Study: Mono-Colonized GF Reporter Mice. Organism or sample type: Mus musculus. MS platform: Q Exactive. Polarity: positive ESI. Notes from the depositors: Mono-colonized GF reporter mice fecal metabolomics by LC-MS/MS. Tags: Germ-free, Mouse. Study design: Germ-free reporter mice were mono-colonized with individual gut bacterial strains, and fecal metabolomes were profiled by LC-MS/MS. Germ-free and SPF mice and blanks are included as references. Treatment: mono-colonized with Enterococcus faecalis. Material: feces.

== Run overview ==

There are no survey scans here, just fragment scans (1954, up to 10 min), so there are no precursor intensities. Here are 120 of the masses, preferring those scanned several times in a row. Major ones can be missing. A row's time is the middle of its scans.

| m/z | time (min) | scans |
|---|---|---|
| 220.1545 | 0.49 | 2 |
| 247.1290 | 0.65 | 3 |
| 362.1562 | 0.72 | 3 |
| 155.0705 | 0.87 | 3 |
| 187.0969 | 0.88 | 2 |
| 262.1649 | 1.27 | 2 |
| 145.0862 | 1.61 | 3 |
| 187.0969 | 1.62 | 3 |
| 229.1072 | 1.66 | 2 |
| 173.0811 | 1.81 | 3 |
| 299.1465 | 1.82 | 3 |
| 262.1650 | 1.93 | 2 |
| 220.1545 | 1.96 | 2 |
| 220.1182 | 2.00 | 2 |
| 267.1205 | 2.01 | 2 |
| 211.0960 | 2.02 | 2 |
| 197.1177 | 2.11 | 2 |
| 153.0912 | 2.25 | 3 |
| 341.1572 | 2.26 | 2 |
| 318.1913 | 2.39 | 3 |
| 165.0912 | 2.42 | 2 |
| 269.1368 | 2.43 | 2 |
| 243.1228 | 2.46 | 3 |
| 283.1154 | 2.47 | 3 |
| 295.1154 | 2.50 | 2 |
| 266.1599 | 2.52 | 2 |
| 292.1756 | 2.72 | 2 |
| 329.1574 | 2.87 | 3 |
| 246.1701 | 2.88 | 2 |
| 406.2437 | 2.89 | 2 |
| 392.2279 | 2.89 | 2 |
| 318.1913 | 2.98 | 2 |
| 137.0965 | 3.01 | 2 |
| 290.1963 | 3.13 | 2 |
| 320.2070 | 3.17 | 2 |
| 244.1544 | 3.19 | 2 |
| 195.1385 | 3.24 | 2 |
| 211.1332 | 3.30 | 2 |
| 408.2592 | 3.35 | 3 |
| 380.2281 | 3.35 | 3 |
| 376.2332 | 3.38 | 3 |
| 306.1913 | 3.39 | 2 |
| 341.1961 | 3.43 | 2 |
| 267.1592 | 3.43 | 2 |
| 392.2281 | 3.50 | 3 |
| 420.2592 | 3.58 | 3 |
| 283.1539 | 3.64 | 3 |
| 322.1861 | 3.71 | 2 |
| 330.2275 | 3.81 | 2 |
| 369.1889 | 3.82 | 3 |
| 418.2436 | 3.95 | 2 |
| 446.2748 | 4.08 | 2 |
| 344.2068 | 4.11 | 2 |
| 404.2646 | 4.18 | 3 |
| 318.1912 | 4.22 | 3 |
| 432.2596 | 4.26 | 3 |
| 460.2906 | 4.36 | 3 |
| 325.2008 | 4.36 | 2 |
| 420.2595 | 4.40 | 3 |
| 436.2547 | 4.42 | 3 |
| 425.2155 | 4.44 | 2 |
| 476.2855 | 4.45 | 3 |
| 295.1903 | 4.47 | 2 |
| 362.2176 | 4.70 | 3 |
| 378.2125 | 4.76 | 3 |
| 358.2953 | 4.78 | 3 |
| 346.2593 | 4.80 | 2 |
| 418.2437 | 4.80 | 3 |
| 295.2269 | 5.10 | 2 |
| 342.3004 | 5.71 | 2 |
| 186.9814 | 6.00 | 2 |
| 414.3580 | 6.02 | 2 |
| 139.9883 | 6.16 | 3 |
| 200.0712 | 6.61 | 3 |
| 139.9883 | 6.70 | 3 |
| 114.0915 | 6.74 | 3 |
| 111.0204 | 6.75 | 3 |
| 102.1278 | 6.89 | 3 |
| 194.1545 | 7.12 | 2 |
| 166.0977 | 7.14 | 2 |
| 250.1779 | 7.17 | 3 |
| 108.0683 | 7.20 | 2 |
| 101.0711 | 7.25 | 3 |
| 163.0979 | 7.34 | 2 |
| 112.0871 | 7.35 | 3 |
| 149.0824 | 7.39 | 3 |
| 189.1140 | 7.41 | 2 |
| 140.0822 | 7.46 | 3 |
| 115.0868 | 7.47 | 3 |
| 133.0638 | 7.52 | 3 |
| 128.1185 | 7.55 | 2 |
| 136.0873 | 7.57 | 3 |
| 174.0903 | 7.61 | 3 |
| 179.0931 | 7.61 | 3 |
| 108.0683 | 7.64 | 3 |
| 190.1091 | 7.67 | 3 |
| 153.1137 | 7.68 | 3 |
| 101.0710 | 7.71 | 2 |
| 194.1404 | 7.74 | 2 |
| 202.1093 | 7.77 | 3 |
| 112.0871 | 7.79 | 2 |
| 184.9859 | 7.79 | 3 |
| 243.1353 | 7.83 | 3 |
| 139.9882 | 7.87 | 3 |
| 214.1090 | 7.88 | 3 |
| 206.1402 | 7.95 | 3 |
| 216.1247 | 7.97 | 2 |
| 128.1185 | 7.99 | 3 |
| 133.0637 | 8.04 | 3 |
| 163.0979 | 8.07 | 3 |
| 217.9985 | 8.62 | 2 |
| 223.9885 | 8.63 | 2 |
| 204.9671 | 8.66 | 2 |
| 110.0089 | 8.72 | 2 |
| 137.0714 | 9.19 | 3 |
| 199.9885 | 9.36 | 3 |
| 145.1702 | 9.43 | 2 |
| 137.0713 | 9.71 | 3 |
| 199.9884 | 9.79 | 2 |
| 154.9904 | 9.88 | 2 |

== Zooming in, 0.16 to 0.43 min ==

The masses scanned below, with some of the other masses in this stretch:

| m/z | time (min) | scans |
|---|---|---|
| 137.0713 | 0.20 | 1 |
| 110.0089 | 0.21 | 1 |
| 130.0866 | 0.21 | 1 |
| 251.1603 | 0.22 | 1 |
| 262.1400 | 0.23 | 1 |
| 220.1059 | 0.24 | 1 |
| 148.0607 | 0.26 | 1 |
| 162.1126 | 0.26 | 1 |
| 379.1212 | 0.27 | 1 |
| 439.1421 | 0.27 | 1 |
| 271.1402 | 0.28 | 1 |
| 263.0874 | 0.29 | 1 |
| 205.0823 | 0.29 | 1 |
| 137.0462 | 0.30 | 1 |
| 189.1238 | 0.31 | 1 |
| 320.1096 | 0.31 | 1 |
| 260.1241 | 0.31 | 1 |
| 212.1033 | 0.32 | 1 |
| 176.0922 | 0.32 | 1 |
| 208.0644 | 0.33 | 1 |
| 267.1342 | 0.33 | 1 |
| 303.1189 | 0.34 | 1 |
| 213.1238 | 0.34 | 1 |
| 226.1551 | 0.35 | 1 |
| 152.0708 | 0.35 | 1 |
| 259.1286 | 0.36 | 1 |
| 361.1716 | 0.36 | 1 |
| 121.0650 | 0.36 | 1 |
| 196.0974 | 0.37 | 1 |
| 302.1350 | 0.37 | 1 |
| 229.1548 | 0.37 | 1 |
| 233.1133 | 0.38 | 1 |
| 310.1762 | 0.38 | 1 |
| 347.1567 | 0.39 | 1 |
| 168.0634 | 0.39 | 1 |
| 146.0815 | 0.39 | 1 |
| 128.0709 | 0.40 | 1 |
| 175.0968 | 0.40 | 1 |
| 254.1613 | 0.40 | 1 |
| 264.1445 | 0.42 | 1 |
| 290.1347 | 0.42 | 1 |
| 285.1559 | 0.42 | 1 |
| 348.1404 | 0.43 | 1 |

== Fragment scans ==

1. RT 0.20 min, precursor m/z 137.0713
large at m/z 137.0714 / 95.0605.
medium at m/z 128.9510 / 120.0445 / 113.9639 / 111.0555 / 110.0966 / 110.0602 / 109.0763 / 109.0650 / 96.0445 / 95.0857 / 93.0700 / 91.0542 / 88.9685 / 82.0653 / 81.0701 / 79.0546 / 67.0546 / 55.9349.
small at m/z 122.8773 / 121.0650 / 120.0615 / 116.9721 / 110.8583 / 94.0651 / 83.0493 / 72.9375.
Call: Ion formula C7H9N2O+; adduct and structure open. Confidence 0.91.
Peak formulas, by exact mass: 67.0546 = C5H7+; 79.0546 = C6H7+; 81.0701 = C6H9+; 82.0653 = C5H8N+; 83.0493 = C5H7O+; 94.0651 = C6H8N+; 95.0605 = C5H7N2+; 96.0445 = C5H6NO+; 109.0763 = C6H9N2+; 110.0602 = C6H8NO+; 111.0555 = C5H7N2O+; 120.0445 = C7H6NO+; 137.0714 = precursor

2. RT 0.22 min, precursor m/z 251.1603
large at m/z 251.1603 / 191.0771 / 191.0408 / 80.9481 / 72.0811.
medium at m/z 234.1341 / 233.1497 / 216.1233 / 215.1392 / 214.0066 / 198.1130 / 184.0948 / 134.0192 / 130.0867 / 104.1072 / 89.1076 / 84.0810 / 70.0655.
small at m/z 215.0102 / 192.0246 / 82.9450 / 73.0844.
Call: Likely formula C10H22N2O5 ([M+H]+, ion C10H23N2O5+). Confidence 0.93.
Peak formulas, by exact mass: 70.0655 = C4H8N+; 72.0811 = C4H10N+; 84.0810 = C5H10N+; 89.1076 = C4H13N2+; 104.1072 = C5H14NO+; 130.0867 = C6H12NO2+; 198.1130 = C10H16NO3+; 215.1392 = C10H19N2O3+; 216.1233 = C10H18NO4+; 233.1497 = C10H21N2O4+; 234.1341 = C10H20NO5+; 251.1603 = precursor

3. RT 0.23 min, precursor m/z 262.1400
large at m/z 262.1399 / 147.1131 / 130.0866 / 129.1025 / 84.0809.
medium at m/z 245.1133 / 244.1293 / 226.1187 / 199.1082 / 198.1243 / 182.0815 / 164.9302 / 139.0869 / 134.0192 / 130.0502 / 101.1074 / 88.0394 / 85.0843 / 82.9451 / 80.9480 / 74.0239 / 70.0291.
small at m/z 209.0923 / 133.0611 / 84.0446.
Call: Likely formula C10H19N3O5 ([M+H]+, ion C10H20N3O5+). Confidence 0.91. Class: Carboxylic acids and derivatives.
Peak formulas, by exact mass: 70.0291 = C3H4NO+; 74.0239 = C2H4NO2+; 84.0446 = C4H6NO+; 84.0809 = C5H10N+; 88.0394 = C3H6NO2+; 101.1074 = C5H13N2+; 129.1025 = C6H13N2O+; 130.0502 = C5H8NO3+; 130.0866 = C6H12NO2+; 133.0611 = C4H9N2O3+; 139.0869 = C7H11N2O+; 147.1131 = C6H15N2O2+; 182.0815 = C9H12NO3+; 198.1243 = C9H16N3O2+; 199.1082 = C9H15N2O3+; 209.0923 = C10H13N2O3+; 226.1187 = C10H16N3O3+; 244.1293 = C10H18N3O4+; 245.1133 = C10H17N2O5+; 262.1399 = precursor
Ranked candidates for C10H19N3O5 [M+H]+: Aspartylysine, NCCCCC(NC(=O)CC(N)C(=O)O)C(=O)O, p=0.48; Alpha-Aspartyl-lysine, NCCCCC(NC(=O)C(N)CC(=O)O)C(=O)O, p=0.03; something else, p=0.49

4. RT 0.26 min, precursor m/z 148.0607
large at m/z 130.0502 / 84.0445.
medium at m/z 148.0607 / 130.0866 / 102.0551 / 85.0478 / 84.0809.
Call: glutamic acid, C5H9NO4, [M+H]+, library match (level 2). SMILES NC(CCC(=O)O)C(=O)O.
Peak formulas, by exact mass: 84.0445 = C4H6NO+; 102.0551 = C4H8NO2+; 130.0502 = C5H8NO3+; 148.0607 = precursor

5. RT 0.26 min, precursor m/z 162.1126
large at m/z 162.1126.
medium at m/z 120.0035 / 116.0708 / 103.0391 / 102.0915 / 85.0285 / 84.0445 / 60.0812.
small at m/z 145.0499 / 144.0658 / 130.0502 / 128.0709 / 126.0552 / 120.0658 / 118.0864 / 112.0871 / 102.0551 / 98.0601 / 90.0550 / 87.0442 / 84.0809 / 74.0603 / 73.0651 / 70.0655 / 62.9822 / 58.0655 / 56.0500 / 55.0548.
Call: Ion formula C7H16NO3+; adduct and structure open. Confidence 1.00.
Peak formulas, by exact mass: 55.0548 = C4H7+; 56.0500 = C3H6N+; 58.0655 = C3H8N+; 60.0812 = C3H10N+; 70.0655 = C4H8N+; 73.0651 = C4H9O+; 74.0603 = C3H8NO+; 84.0445 = C4H6NO+; 84.0809 = C5H10N+; 85.0285 = C4H5O2+; 87.0442 = C4H7O2+; 90.0550 = C3H8NO2+; 98.0601 = C5H8NO+; 102.0551 = C4H8NO2+; 102.0915 = C5H12NO+; 103.0391 = C4H7O3+; 116.0708 = C5H10NO2+; 118.0864 = C5H12NO2+; 120.0658 = C4H10NO3+; 128.0709 = C6H10NO2+; 162.1126 = precursor

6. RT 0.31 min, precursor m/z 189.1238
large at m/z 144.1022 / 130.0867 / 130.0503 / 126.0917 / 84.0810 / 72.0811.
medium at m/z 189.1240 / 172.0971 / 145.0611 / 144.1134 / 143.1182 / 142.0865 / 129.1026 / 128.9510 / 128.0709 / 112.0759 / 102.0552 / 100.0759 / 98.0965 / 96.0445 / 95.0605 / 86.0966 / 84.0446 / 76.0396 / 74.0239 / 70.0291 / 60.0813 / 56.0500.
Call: Likely formula C8H16N2O3 ([M+H]+, ion C8H17N2O3+). Confidence 0.74.
Peak formulas, by exact mass: 56.0500 = C3H6N+; 60.0813 = C3H10N+; 70.0291 = C3H4NO+; 72.0811 = C4H10N+; 74.0239 = C2H4NO2+; 76.0396 = C2H6NO2+; 84.0446 = C4H6NO+; 84.0810 = C5H10N+; 86.0966 = C5H12N+; 95.0605 = C5H7N2+; 96.0445 = C5H6NO+; 98.0965 = C6H12N+; 100.0759 = C5H10NO+; 102.0552 = C4H8NO2+; 112.0759 = C6H10NO+; 126.0917 = C7H12NO+; 128.0709 = C6H10NO2+; 129.1026 = C6H13N2O+; 130.0503 = C5H8NO3+; 130.0867 = C6H12NO2+; 142.0865 = C7H12NO2+; 143.1182 = C7H15N2O+; 144.1022 = C7H14NO2+; 145.0611 = C5H9N2O3+; 172.0971 = C8H14NO3+; 189.1240 = precursor
Ranked candidates for C8H16N2O3 [M+H]+: N-alpha-acetyllysine, CC(=O)NC(CCCCN)C(=O)O, p=0.09; CC(C)NC(=O)CCC(N)C(=O)O, p=0.03; something else, p=0.88

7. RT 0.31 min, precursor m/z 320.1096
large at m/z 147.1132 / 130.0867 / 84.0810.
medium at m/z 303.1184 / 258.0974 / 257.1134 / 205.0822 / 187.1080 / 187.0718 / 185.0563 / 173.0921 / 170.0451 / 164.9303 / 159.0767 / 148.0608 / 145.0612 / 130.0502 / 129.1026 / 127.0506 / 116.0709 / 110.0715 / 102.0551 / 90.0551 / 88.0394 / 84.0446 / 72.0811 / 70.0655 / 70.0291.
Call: Likely formula C11H17N3O8 ([M+H]+, ion C11H18N3O8+). Confidence 1.00.
Peak formulas, by exact mass: 70.0291 = C3H4NO+; 70.0655 = C4H8N+; 72.0811 = C4H10N+; 84.0446 = C4H6NO+; 84.0810 = C5H10N+; 88.0394 = C3H6NO2+; 90.0551 = C3H8NO2+; 102.0551 = C4H8NO2+; 110.0715 = C5H8N3+; 116.0709 = C5H10NO2+; 127.0506 = C5H7N2O2+; 129.1026 = C6H13N2O+; 130.0502 = C5H8NO3+; 130.0867 = C6H12NO2+; 145.0612 = C5H9N2O3+; 147.1132 = C6H15N2O2+; 148.0608 = C5H10NO4+; 159.0767 = C6H11N2O3+; 170.0451 = C7H8NO4+; 173.0921 = C7H13N2O3+; 185.0563 = C7H9N2O4+; 187.0718 = C7H11N2O4+; 187.1080 = C8H15N2O3+; 205.0822 = C7H13N2O5+
Ranked candidates for C11H17N3O8 [M+H]+: Asp-Gly-Glu, NC(CC(=O)O)C(=O)NCC(=O)NC(CCC(=O)O)C(=O)O, p=0.26; something else, p=0.74

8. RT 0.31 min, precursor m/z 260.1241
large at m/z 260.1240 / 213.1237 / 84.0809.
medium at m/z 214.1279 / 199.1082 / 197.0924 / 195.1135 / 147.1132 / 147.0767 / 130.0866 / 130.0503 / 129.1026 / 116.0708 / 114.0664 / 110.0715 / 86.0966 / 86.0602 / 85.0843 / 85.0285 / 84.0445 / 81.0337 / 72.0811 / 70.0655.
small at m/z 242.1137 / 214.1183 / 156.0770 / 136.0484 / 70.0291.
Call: Likely formula C10H17N3O5 ([M+H]+, ion C10H18N3O5+). Confidence 0.98.
Peak formulas, by exact mass: 70.0291 = C3H4NO+; 70.0655 = C4H8N+; 72.0811 = C4H10N+; 81.0337 = C5H5O+; 84.0445 = C4H6NO+; 84.0809 = C5H10N+; 85.0285 = C4H5O2+; 86.0602 = C4H8NO+; 86.0966 = C5H12N+; 110.0715 = C5H8N3+; 114.0664 = C4H8N3O+; 116.0708 = C5H10NO2+; 129.1026 = C6H13N2O+; 130.0503 = C5H8NO3+; 130.0866 = C6H12NO2+; 147.0767 = C5H11N2O3+; 147.1132 = C6H15N2O2+; 156.0770 = C6H10N3O2+; 197.0924 = C9H13N2O3+; 199.1082 = C9H15N2O3+; 214.1183 = C9H16N3O3+; 242.1137 = C10H16N3O4+; 260.1240 = precursor

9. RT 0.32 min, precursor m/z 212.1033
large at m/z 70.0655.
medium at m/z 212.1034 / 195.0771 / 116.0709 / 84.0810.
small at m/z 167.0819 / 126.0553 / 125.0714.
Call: Likely formula C9H13N3O3 ([M+H]+, ion C9H14N3O3+). Confidence 0.73.
Peak formulas, by exact mass: 70.0655 = C4H8N+; 84.0810 = C5H10N+; 116.0709 = C5H10NO2+; 125.0714 = C6H9N2O+; 126.0553 = C6H8NO2+; 167.0819 = C8H11N2O2+; 195.0771 = C9H11N2O3+; 212.1034 = precursor

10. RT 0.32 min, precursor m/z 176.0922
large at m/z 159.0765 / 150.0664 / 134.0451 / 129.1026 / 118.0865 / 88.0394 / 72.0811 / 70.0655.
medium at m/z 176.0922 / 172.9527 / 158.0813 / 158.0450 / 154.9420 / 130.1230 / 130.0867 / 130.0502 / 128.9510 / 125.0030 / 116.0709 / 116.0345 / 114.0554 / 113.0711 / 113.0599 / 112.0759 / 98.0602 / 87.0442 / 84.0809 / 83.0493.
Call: Likely formula C7H13NO4 ([M+H]+, ion C7H14NO4+). Confidence 0.93. Class: Carboxylic acids and derivatives.
Peak formulas, by exact mass: 70.0655 = C4H8N+; 72.0811 = C4H10N+; 83.0493 = C5H7O+; 84.0809 = C5H10N+; 87.0442 = C4H7O2+; 88.0394 = C3H6NO2+; 98.0602 = C5H8NO+; 112.0759 = C6H10NO+; 113.0599 = C6H9O2+; 114.0554 = C5H8NO2+; 116.0345 = C4H6NO3+; 116.0709 = C5H10NO2+; 118.0865 = C5H12NO2+; 130.0502 = C5H8NO3+; 130.0867 = C6H12NO2+; 134.0451 = C4H8NO4+; 158.0813 = C7H12NO3+; 176.0922 = precursor

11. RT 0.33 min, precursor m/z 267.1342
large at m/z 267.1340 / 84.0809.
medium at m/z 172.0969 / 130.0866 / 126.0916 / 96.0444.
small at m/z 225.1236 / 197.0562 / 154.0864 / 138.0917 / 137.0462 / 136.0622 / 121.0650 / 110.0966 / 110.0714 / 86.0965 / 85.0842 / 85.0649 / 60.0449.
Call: Likely formula C13H18N2O4 ([M+H]+, ion C13H19N2O4+). Confidence 0.71.
Peak formulas, by exact mass: 60.0449 = C2H6NO+; 84.0809 = C5H10N+; 85.0649 = C5H9O+; 86.0965 = C5H12N+; 96.0444 = C5H6NO+; 110.0966 = C7H12N+; 121.0650 = C8H9O+; 126.0916 = C7H12NO+; 130.0866 = C6H12NO2+; 138.0917 = C8H12NO+; 154.0864 = C8H12NO2+; 172.0969 = C8H14NO3+; 197.0562 = C8H9N2O4+; 225.1236 = C11H17N2O3+; 267.1340 = precursor
Ranked candidates for C13H18N2O4 [M+H]+: CC(=O)NC(CCCCn1ccc(=O)cc1)C(=O)O (in silico), p=0.12; CC(=O)NC(CCCC[n+]1cccc(O)c1)C(=O)[O-] (in silico), p=0.03; something else, p=0.85

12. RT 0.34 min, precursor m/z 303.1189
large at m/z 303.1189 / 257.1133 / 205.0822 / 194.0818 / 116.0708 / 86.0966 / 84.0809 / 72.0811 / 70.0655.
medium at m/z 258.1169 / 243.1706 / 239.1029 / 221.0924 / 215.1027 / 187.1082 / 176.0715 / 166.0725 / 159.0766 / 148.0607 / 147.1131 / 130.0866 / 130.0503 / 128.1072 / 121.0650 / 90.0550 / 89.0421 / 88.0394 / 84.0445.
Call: Likely formula C12H18N2O7 ([M+H]+, ion C12H19N2O7+). Confidence 0.94.
Peak formulas, by exact mass: 70.0655 = C4H8N+; 72.0811 = C4H10N+; 84.0445 = C4H6NO+; 84.0809 = C5H10N+; 86.0966 = C5H12N+; 88.0394 = C3H6NO2+; 90.0550 = C3H8NO2+; 116.0708 = C5H10NO2+; 121.0650 = C8H9O+; 128.1072 = C7H14NO+; 130.0503 = C5H8NO3+; 130.0866 = C6H12NO2+; 147.1131 = C6H15N2O2+; 148.0607 = C5H10NO4+; 159.0766 = C6H11N2O3+; 176.0715 = C10H10NO2+; 187.1082 = C8H15N2O3+; 194.0818 = C10H12NO3+; 205.0822 = C7H13N2O5+; 215.1027 = C9H15N2O4+; 221.0924 = C11H13N2O3+; 239.1029 = C11H15N2O4+; 257.1133 = C11H17N2O5+; 303.1189 = precursor

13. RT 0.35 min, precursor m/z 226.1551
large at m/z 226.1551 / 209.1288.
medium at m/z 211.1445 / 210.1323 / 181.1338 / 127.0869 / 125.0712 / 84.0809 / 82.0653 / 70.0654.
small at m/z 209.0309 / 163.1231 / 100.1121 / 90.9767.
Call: Likely formula C11H19N3O2 ([M+H]+, ion C11H20N3O2+). Confidence 0.79.
Peak formulas, by exact mass: 70.0654 = C4H8N+; 82.0653 = C5H8N+; 84.0809 = C5H10N+; 100.1121 = C6H14N+; 125.0712 = C6H9N2O+; 127.0869 = C6H11N2O+; 163.1231 = C10H15N2+; 181.1338 = C10H17N2O+; 209.1288 = C11H17N2O2+; 226.1551 = precursor
Ranked candidates for C11H19N3O2 [M+H]+: NCCCCC1NC(=O)C2CCCN2C1=O, p=0.33; something else, p=0.67

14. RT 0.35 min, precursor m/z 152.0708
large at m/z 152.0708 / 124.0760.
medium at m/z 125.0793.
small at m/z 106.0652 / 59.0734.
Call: Likely formula C8H9NO2 ([M+H]+, ion C8H10NO2+). Confidence 0.95. Class: Pyridines and derivatives.
Peak formulas, by exact mass: 106.0652 = C7H8N+; 124.0760 = C7H10NO+; 152.0708 = precursor

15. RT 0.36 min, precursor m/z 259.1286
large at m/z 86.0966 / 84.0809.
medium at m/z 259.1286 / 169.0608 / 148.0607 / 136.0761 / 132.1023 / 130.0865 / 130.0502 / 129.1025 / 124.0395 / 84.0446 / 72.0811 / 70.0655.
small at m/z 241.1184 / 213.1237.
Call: Likely formula C11H18N2O5 ([M+H]+, ion C11H19N2O5+). Confidence 0.94.
Peak formulas, by exact mass: 70.0655 = C4H8N+; 72.0811 = C4H10N+; 84.0446 = C4H6NO+; 84.0809 = C5H10N+; 86.0966 = C5H12N+; 124.0395 = C6H6NO2+; 129.1025 = C6H13N2O+; 130.0502 = C5H8NO3+; 130.0865 = C6H12NO2+; 132.1023 = C6H14NO2+; 136.0761 = C8H10NO+; 148.0607 = C5H10NO4+; 169.0608 = C7H9N2O3+; 213.1237 = C10H17N2O3+; 241.1184 = C11H17N2O4+; 259.1286 = precursor

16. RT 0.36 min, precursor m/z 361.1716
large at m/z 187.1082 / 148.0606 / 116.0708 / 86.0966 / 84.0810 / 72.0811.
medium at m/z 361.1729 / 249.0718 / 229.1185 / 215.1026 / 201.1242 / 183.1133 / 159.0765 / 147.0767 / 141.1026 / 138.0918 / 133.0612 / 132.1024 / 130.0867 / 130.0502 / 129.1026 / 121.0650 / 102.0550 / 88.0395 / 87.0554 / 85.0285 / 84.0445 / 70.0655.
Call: Likely formula C14H24N4O7 ([M+H]+, ion C14H25N4O7+). Confidence 0.96.
Peak formulas, by exact mass: 70.0655 = C4H8N+; 72.0811 = C4H10N+; 84.0445 = C4H6NO+; 84.0810 = C5H10N+; 85.0285 = C4H5O2+; 86.0966 = C5H12N+; 87.0554 = C3H7N2O+; 88.0395 = C3H6NO2+; 102.0550 = C4H8NO2+; 116.0708 = C5H10NO2+; 121.0650 = C8H9O+; 129.1026 = C6H13N2O+; 130.0502 = C5H8NO3+; 130.0867 = C6H12NO2+; 132.1024 = C6H14NO2+; 133.0612 = C4H9N2O3+; 138.0918 = C8H12NO+; 141.1026 = C7H13N2O+; 147.0767 = C5H11N2O3+; 148.0606 = C5H10NO4+; 159.0765 = C6H11N2O3+; 183.1133 = C9H15N2O2+; 187.1082 = C8H15N2O3+; 201.1242 = C9H17N2O3+; 215.1026 = C9H15N2O4+; 229.1185 = C10H17N2O4+; 249.0718 = C8H13N2O7+; 361.1729 = precursor

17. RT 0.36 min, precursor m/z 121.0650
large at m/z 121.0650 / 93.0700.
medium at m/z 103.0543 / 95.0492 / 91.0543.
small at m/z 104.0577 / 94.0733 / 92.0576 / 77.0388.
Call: Ion formula C8H9O+; adduct and structure open. Confidence 1.00.
Peak formulas, by exact mass: 77.0388 = C6H5+; 91.0543 = C7H7+; 93.0700 = C7H9+; 95.0492 = C6H7O+; 103.0543 = C8H7+; 121.0650 = precursor

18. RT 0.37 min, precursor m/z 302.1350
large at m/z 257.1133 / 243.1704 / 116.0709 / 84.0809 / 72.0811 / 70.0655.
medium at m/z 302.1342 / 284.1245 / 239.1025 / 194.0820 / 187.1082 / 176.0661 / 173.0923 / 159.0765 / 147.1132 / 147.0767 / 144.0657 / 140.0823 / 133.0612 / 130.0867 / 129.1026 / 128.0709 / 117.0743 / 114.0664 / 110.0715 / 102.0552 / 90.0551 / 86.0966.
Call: Likely formula C12H19N3O6 ([M+H]+, ion C12H20N3O6+). Confidence 0.99.
Peak formulas, by exact mass: 70.0655 = C4H8N+; 72.0811 = C4H10N+; 84.0809 = C5H10N+; 86.0966 = C5H12N+; 90.0551 = C3H8NO2+; 102.0552 = C4H8NO2+; 110.0715 = C5H8N3+; 114.0664 = C4H8N3O+; 116.0709 = C5H10NO2+; 128.0709 = C6H10NO2+; 129.1026 = C6H13N2O+; 130.0867 = C6H12NO2+; 133.0612 = C4H9N2O3+; 140.0823 = C6H10N3O+; 144.0657 = C6H10NO3+; 147.0767 = C5H11N2O3+; 147.1132 = C6H15N2O2+; 159.0765 = C6H11N2O3+; 173.0923 = C7H13N2O3+; 176.0661 = C5H10N3O4+; 187.1082 = C8H15N2O3+; 194.0820 = C10H12NO3+; 239.1025 = C11H15N2O4+; 257.1133 = C11H17N2O5+; 284.1245 = C12H18N3O5+; 302.1342 = precursor
Ranked candidates for C12H19N3O6 [M+H]+: Asp-Ala-Pro, CC(NC(=O)C(N)CC(=O)O)C(=O)N1CCCC1C(=O)O, p=0.49; Ala-Asp-Pro, CC(N)C(=O)NC(CC(=O)O)C(=O)N1CCCC1C(=O)O, p=0.03; something else, p=0.48

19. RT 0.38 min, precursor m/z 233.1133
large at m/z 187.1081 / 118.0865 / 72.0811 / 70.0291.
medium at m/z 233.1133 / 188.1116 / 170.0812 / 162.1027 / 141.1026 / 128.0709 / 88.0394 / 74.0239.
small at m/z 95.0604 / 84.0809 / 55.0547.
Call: Ion formula C9H17N2O5+; adduct and structure open. Confidence 1.00.
Peak formulas, by exact mass: 55.0547 = C4H7+; 70.0291 = C3H4NO+; 72.0811 = C4H10N+; 74.0239 = C2H4NO2+; 84.0809 = C5H10N+; 88.0394 = C3H6NO2+; 95.0604 = C5H7N2+; 118.0865 = C5H12NO2+; 128.0709 = C6H10NO2+; 141.1026 = C7H13N2O+; 170.0812 = C8H12NO3+; 187.1081 = C8H15N2O3+; 233.1133 = precursor

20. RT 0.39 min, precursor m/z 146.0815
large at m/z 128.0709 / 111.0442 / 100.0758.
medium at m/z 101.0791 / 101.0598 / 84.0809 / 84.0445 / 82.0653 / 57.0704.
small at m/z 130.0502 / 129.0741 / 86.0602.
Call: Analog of adipic acid (O=C(O)CCCCC(=O)O); mass difference -0.9840, +HN -O. Likely C6H11NO3, observed as [M+H]+. Reads as O replaced by NH (such as acid to amide). The formula is firmer than the structure.
Peak formulas, by exact mass: 82.0653 = C5H8N+; 84.0445 = C4H6NO+; 86.0602 = C4H8NO+; 100.0758 = C5H10NO+; 101.0598 = C5H9O2+; 111.0442 = C6H7O2+; 128.0709 = C6H10NO2+

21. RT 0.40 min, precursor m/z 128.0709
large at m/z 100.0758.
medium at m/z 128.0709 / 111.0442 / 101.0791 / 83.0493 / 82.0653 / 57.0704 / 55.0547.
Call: Elutes with scan 20, and the two masses fit one molecule, C6H11NO3, as [M+H]+ there and [M+H-H2O]+ here. That would make the ion C6H10NO2+.
Peak formulas, by exact mass: 55.0547 = C4H7+; 57.0704 = C4H9+; 82.0653 = C5H8N+; 83.0493 = C5H7O+; 100.0758 = C5H10NO+; 111.0442 = C6H7O2+; 128.0709 = precursor

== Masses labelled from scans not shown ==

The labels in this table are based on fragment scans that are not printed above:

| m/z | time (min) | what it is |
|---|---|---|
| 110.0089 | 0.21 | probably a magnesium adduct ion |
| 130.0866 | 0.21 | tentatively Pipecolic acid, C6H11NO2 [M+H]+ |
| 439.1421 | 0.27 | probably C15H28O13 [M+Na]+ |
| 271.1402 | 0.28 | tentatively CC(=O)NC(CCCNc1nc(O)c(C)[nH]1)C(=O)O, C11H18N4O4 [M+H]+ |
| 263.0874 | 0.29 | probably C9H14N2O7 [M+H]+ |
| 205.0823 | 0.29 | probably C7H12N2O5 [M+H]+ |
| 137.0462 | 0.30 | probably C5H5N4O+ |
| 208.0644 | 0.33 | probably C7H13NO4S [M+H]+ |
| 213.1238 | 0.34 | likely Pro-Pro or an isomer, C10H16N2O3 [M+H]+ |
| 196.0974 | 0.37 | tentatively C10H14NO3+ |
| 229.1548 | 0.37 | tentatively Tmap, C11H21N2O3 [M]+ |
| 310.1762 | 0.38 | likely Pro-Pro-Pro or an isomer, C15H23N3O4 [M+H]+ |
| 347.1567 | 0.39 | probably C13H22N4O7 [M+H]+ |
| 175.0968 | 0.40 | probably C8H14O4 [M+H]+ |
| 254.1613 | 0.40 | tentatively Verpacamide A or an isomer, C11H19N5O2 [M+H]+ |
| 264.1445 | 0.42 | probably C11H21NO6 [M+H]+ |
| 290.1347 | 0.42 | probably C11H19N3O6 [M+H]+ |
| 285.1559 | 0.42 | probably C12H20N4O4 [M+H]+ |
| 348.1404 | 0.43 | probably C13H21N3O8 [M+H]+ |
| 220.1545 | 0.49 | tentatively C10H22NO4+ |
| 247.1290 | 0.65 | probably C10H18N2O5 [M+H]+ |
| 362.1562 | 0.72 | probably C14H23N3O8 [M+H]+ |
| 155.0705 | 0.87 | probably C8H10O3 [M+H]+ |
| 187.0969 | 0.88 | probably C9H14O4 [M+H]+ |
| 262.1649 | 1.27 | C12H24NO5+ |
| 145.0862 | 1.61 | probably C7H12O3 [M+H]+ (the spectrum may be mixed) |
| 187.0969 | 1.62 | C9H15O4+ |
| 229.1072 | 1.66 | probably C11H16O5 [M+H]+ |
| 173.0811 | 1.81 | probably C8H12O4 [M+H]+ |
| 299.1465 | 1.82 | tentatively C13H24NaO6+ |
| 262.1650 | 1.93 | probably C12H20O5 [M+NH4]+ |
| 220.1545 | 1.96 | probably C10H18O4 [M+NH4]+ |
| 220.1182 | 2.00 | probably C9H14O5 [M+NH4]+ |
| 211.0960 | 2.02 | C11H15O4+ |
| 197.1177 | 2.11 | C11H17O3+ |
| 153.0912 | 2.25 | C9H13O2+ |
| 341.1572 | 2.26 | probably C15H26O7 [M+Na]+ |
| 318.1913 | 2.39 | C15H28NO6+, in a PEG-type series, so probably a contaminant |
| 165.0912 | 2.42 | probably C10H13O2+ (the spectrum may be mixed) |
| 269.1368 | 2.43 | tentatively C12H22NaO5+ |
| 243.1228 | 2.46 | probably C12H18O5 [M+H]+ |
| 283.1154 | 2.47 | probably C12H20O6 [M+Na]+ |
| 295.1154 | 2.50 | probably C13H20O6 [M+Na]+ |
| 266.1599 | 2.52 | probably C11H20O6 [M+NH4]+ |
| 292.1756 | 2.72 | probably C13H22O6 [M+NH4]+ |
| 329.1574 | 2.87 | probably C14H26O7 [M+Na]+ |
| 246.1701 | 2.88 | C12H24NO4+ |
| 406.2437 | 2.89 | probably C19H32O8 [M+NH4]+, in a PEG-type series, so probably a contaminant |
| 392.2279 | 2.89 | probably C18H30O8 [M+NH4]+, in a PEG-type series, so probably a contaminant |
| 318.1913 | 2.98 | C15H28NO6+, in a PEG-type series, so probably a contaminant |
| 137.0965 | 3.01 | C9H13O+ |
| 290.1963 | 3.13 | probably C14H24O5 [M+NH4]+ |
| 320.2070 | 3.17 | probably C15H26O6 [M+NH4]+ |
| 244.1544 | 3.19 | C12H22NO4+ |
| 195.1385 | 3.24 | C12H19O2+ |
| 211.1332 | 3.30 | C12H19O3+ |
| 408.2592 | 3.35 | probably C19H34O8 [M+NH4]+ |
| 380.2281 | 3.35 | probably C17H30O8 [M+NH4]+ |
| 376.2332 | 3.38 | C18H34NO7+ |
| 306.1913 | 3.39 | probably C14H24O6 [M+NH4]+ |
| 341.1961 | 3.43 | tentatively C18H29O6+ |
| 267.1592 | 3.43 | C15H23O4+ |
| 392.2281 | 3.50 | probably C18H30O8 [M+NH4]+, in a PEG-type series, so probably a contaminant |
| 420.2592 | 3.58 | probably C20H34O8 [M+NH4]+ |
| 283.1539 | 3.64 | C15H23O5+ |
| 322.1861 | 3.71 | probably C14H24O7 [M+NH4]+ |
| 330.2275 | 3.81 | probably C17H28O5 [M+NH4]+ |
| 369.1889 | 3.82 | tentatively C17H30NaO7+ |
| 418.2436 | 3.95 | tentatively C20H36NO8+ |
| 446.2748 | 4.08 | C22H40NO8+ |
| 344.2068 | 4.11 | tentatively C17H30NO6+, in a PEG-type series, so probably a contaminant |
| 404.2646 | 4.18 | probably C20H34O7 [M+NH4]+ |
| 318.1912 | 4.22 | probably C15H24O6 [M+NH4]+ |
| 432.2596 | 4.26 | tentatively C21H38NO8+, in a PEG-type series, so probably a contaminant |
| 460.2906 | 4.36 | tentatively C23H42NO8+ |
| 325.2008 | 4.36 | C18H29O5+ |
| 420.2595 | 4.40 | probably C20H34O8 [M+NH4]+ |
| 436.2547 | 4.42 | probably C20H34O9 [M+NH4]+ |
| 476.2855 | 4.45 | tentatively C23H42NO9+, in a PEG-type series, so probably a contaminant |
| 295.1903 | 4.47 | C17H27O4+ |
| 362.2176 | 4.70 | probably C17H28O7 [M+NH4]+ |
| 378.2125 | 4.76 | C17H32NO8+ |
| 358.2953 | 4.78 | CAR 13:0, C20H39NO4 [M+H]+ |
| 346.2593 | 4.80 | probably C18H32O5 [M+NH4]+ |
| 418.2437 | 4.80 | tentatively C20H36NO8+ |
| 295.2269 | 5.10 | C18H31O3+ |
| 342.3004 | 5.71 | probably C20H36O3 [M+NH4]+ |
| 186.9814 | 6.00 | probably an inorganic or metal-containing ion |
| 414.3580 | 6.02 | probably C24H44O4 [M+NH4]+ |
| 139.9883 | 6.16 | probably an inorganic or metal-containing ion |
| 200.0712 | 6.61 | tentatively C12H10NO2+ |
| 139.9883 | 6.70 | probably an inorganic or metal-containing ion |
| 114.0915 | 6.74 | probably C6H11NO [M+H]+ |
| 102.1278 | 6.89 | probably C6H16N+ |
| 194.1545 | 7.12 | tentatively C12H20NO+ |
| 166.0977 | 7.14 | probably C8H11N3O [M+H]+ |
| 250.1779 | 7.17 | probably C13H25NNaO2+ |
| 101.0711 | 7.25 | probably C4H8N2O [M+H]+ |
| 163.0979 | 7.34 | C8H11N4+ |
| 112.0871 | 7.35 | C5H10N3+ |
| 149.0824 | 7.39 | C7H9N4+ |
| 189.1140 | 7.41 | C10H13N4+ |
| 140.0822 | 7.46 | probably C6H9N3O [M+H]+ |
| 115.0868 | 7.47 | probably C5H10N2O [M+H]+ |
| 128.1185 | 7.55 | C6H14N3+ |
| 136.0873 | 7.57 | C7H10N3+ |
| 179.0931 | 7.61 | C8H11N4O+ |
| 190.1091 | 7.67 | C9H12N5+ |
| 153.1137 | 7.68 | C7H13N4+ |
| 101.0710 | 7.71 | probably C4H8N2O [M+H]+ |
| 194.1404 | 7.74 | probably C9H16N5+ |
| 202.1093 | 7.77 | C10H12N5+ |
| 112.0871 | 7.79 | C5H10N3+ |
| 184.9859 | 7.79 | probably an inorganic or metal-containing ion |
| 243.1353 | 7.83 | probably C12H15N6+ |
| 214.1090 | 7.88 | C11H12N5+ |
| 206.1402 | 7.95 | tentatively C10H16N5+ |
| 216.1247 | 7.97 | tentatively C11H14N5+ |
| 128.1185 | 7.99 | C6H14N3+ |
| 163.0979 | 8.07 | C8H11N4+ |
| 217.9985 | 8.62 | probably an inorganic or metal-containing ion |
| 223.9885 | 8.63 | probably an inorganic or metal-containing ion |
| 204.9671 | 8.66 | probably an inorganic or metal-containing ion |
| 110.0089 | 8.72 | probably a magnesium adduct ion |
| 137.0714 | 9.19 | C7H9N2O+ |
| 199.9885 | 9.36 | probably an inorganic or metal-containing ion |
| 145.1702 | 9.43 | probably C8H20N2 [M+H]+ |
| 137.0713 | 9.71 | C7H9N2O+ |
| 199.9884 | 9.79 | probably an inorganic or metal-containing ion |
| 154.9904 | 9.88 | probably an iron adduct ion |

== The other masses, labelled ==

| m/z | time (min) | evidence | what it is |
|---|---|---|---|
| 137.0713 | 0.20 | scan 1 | C7H9N2O+ |
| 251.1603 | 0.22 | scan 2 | probably C10H22N2O5 [M+H]+ |
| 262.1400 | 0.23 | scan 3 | probably C10H19N3O5 [M+H]+ |
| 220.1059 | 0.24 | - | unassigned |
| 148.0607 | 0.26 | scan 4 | putatively glutamic acid, C5H9NO4 [M+H]+ |
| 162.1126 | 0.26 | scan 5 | C7H16NO3+ |
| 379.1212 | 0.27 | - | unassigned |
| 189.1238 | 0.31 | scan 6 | probably C8H16N2O3 [M+H]+ |
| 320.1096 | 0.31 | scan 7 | probably C11H17N3O8 [M+H]+ |
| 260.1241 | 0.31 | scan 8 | probably C10H17N3O5 [M+H]+ |
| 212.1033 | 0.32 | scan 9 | probably C9H13N3O3 [M+H]+ |
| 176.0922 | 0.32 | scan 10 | probably C7H13NO4 [M+H]+ |
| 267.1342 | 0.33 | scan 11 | probably C13H18N2O4 [M+H]+ |
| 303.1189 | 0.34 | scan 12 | probably C12H18N2O7 [M+H]+ |
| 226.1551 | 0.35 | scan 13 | probably C11H19N3O2 [M+H]+ |
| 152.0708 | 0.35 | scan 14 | probably C8H9NO2 [M+H]+ |
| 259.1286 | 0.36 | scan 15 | probably C11H18N2O5 [M+H]+ |
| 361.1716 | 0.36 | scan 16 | probably C14H24N4O7 [M+H]+ |
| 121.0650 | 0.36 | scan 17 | C8H9O+ |
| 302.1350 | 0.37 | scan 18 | probably C12H19N3O6 [M+H]+ |
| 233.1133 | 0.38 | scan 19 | C9H17N2O5+ |
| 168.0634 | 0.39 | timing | probably [M+Na]+ of the molecule that gives 146.0815 (C6H11NO3) |
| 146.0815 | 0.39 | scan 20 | probably C6H11NO3 [M+H]+ |
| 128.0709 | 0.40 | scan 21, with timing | probably [M+H-H2O]+ of the molecule that gives 146.0815 (C6H11NO3) |
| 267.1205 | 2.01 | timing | probably [M+Na]+ of the molecule that gives 262.1650 (C12H20O5) |
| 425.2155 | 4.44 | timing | probably [M+Na]+ of the molecule that gives 420.2595 (C20H34O8) |
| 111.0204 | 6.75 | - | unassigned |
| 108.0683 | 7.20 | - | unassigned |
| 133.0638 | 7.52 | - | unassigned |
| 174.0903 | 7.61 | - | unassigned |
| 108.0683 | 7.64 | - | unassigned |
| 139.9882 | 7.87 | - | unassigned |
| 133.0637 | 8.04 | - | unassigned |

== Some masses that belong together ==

- At 0.39 min, 3 masses probably come from one molecule, C6H11NO3: 146.0815 [M+H]+, 168.0634 [M+Na]+ and 128.0709 [M+H-H2O]+.
- At 1.93 min, 2 masses probably come from one molecule, C12H20O5: 262.1650 [M+NH4]+ and 267.1205 [M+Na]+.
- At 4.40 min, 2 masses probably come from one molecule, C20H34O8: 420.2595 [M+NH4]+ and 425.2155 [M+Na]+.